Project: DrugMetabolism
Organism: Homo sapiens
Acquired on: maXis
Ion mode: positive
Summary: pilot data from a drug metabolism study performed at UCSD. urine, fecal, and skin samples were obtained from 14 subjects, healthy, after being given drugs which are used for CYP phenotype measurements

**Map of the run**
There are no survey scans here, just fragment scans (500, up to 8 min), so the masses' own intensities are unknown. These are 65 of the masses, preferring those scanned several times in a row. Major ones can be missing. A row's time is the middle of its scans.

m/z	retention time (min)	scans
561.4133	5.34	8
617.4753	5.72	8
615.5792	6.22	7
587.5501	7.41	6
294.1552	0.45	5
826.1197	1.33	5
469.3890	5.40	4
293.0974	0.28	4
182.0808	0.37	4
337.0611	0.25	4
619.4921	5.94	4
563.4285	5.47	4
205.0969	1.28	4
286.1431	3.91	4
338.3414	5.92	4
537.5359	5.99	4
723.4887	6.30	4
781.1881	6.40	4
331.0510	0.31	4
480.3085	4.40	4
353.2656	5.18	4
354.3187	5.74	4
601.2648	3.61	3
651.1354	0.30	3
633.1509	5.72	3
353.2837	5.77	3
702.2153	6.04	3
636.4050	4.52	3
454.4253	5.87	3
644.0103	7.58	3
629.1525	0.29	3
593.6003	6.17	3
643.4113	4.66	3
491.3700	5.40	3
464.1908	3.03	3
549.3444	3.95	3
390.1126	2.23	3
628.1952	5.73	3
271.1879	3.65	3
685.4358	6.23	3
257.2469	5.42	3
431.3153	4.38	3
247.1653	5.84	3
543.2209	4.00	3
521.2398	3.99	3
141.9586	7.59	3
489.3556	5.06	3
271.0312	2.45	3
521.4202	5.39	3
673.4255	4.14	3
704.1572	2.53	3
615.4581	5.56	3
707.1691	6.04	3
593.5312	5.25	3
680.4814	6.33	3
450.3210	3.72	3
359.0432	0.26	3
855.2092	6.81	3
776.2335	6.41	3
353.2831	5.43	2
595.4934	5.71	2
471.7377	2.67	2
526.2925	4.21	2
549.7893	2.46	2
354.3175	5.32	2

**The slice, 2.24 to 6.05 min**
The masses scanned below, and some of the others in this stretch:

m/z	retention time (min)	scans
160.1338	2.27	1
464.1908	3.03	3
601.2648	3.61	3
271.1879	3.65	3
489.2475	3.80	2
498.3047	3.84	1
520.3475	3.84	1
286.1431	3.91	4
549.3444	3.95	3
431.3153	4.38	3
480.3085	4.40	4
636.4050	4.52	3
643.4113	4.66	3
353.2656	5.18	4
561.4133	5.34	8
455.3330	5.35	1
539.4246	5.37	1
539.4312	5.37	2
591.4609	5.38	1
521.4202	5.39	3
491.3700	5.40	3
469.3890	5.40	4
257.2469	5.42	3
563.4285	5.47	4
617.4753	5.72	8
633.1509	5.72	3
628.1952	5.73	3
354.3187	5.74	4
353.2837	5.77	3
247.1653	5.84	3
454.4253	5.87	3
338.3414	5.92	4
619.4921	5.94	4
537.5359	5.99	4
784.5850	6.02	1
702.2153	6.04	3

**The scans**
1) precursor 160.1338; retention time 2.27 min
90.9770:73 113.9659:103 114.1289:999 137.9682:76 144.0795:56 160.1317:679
Best ion formula, uncertain: C8H18NO2+. Class: Carboxylic acids and derivatives.
Assigned peaks:
- 114.1289 = C7H16N+ loss of CH2O2
- 160.1317 = C8H18NO2+ (precursor)

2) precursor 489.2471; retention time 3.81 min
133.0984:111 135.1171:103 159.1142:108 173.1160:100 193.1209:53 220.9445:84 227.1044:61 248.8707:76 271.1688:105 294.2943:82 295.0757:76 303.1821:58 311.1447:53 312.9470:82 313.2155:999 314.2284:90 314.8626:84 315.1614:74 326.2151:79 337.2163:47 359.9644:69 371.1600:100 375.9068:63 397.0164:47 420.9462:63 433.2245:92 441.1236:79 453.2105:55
Best ion formula, uncertain: C27H37O8+.
Assigned peaks:
- 135.1171 = C10H15+
- 173.1160 = C9H17O3+
- 193.1209 = C12H17O2+
- 227.1044 = C15H15O2+
- 271.1688 = C18H23O2+
- 303.1821 = C15H27O6+
- 311.1447 = C16H23O6+
- 313.2155 = C21H29O2+
- 337.2163 = C23H29O2+
- 371.1600 = C25H23O3+
- 433.2245 = C24H33O7+ loss of C3H4O

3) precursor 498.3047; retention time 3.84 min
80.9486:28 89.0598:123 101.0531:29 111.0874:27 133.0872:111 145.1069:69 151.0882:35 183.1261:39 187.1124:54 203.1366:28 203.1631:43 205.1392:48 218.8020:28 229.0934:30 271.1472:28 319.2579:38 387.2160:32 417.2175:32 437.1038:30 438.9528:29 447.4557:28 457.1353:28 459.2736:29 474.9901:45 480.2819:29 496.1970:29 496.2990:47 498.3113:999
Fragments with one fitting formula: 89.0598 C4H9O2+.

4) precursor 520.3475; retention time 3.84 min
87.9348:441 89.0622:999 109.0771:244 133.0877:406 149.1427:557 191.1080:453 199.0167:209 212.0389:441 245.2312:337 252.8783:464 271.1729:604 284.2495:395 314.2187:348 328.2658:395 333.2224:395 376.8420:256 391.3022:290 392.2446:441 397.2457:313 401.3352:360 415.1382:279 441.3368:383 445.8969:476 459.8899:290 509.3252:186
Precursor loses C5H7NO3 to 391.3022. Fragments with one fitting formula: 109.0771 C6H9N2+.

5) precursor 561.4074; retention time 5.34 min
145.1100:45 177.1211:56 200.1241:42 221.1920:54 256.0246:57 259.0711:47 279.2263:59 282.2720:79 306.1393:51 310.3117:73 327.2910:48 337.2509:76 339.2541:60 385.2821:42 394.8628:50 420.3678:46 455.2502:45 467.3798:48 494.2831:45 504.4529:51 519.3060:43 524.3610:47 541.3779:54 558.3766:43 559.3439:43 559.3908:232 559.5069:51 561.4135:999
Best ion formula, uncertain: C32H58NaO6+. A better scan would help confirm this.

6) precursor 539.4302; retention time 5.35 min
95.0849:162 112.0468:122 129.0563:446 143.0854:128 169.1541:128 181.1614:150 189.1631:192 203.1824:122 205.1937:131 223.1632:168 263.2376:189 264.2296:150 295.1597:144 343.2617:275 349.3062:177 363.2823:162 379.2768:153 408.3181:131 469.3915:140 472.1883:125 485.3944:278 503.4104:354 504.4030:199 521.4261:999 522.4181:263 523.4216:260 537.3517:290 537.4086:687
Best ion formula, uncertain: C32H59O6+. A better scan would help confirm this. Some main peaks are unassigned, so the spectrum may be mixed.

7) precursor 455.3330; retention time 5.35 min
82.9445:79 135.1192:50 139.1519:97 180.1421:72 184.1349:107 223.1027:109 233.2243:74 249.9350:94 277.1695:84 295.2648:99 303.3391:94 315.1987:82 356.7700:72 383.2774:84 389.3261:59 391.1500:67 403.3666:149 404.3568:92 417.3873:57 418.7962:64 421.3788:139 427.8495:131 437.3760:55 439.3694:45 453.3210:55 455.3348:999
The ion is C24H48NaO6+. Another ion of the same compound would help confirm this.

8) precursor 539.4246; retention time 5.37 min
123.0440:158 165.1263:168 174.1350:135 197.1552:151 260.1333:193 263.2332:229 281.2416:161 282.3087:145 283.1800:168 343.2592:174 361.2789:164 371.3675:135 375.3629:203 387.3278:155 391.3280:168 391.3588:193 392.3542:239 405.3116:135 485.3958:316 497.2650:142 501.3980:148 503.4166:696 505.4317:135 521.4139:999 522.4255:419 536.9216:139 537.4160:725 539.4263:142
Best ion formula, uncertain: C32H59O6+. A better scan would help confirm this.

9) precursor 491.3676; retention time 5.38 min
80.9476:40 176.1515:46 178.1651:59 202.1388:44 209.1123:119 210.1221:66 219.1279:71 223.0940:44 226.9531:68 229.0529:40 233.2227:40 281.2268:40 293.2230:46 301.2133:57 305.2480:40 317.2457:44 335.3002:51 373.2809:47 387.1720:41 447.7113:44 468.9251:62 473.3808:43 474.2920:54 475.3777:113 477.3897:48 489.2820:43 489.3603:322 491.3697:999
Best ion formula, uncertain: C30H51O5+. A better scan would help confirm this.

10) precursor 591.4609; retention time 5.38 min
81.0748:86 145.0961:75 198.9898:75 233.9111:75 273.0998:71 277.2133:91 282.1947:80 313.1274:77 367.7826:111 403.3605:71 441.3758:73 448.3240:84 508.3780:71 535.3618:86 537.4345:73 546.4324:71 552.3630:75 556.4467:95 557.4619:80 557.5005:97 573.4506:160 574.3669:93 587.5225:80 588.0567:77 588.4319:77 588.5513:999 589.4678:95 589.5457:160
Best ion formula, uncertain: C36H63O6+. Some main peaks are unassigned, so the spectrum may be mixed.

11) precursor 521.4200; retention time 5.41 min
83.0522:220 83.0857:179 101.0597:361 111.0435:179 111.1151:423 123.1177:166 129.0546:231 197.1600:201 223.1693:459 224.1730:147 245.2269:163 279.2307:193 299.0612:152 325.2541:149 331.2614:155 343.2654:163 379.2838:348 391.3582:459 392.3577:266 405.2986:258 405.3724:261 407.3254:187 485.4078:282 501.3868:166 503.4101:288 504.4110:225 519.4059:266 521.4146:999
Best ion formula, uncertain: C32H57O5+.
Assigned peaks:
- 83.0857 = C6H11+
- 101.0597 = C5H9O2+
- 111.0435 = C6H7O2+
- 111.1151 = C8H15+
- 123.1177 = C9H15+
- 129.0546 = C6H9O3+
- 223.1693 = C14H23O2+
- 245.2269 = C18H29+
- 279.2307 = C18H31O2+
- 331.2614 = C22H35O2+
- 379.2838 = C23H39O4+
- 391.3582 = C26H47O2+
- 405.2986 = C25H41O4+
- 405.3724 = C27H49O2+
- 407.3254 = C29H43O+
- 503.4101 = C32H55O4+ loss of H2O
- 521.4146 = C32H57O5+ (precursor)

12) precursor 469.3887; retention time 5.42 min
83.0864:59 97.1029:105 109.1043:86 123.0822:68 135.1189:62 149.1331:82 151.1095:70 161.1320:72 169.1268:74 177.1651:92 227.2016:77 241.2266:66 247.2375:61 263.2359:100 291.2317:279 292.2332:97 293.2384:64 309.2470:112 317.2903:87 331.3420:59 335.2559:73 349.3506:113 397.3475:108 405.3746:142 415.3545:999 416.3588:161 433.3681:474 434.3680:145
Best ion formula, uncertain: C28H53O5+.
Assigned peaks:
- 83.0864 = C6H11+
- 149.1331 = C11H17+
- 151.1095 = C10H15O+
- 161.1320 = C12H17+
- 227.2016 = C14H27O2+
- 263.2359 = C18H31O+
- 397.3475 = C28H45O+
- 405.3746 = C27H49O2+ loss of CH2O2 + H2O
- 415.3545 = C28H47O2+ loss of 3 H2O
- 433.3681 = C28H49O3+ loss of 2 H2O

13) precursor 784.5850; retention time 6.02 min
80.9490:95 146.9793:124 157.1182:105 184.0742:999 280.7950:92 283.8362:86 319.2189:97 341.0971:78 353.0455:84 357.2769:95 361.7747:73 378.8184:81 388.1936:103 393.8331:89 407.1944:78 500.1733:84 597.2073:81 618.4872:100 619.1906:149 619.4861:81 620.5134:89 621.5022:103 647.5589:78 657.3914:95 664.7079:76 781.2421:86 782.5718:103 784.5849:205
Ion C44H83NO8P+, likely [M+H]+ of C44H82NO8P; structure open. Class: Glycerophospholipids.
Assigned peaks:
- 357.2769 = C24H37O2+
- 647.5589 = C41H75O5+
- 784.5849 = C44H83NO8P+ (precursor)

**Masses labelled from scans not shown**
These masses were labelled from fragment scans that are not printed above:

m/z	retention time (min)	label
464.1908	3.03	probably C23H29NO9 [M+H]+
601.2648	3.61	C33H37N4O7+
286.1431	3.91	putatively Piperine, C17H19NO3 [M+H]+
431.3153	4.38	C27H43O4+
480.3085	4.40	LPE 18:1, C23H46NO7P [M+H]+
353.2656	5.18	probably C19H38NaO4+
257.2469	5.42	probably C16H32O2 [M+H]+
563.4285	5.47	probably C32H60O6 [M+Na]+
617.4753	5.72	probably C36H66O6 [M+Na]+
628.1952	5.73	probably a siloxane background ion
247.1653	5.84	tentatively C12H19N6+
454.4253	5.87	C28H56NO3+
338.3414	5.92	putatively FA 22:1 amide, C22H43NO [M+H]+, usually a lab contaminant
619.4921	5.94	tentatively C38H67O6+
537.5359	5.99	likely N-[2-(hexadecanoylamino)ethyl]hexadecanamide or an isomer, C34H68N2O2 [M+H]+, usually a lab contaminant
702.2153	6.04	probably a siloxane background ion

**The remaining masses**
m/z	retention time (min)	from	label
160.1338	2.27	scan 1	tentatively C8H18NO2+
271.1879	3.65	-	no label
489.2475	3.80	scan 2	tentatively C27H37O8+
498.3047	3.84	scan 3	no label
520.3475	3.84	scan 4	no label
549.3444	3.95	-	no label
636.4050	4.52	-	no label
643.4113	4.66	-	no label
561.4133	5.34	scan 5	tentatively C32H58NaO6+
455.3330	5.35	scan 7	probably C24H48NaO6+
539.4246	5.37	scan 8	tentatively C32H59O6+
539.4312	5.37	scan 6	tentatively C32H59O6+ (the spectrum may be mixed)
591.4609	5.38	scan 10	tentatively C36H63O6+ (the spectrum may be mixed)
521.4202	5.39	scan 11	tentatively C32H57O5+
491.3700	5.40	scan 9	tentatively C30H51O5+
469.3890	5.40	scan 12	tentatively C28H53O5+
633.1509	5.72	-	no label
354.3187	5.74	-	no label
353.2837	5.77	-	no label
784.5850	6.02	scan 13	probably C44H82NO8P [M+H]+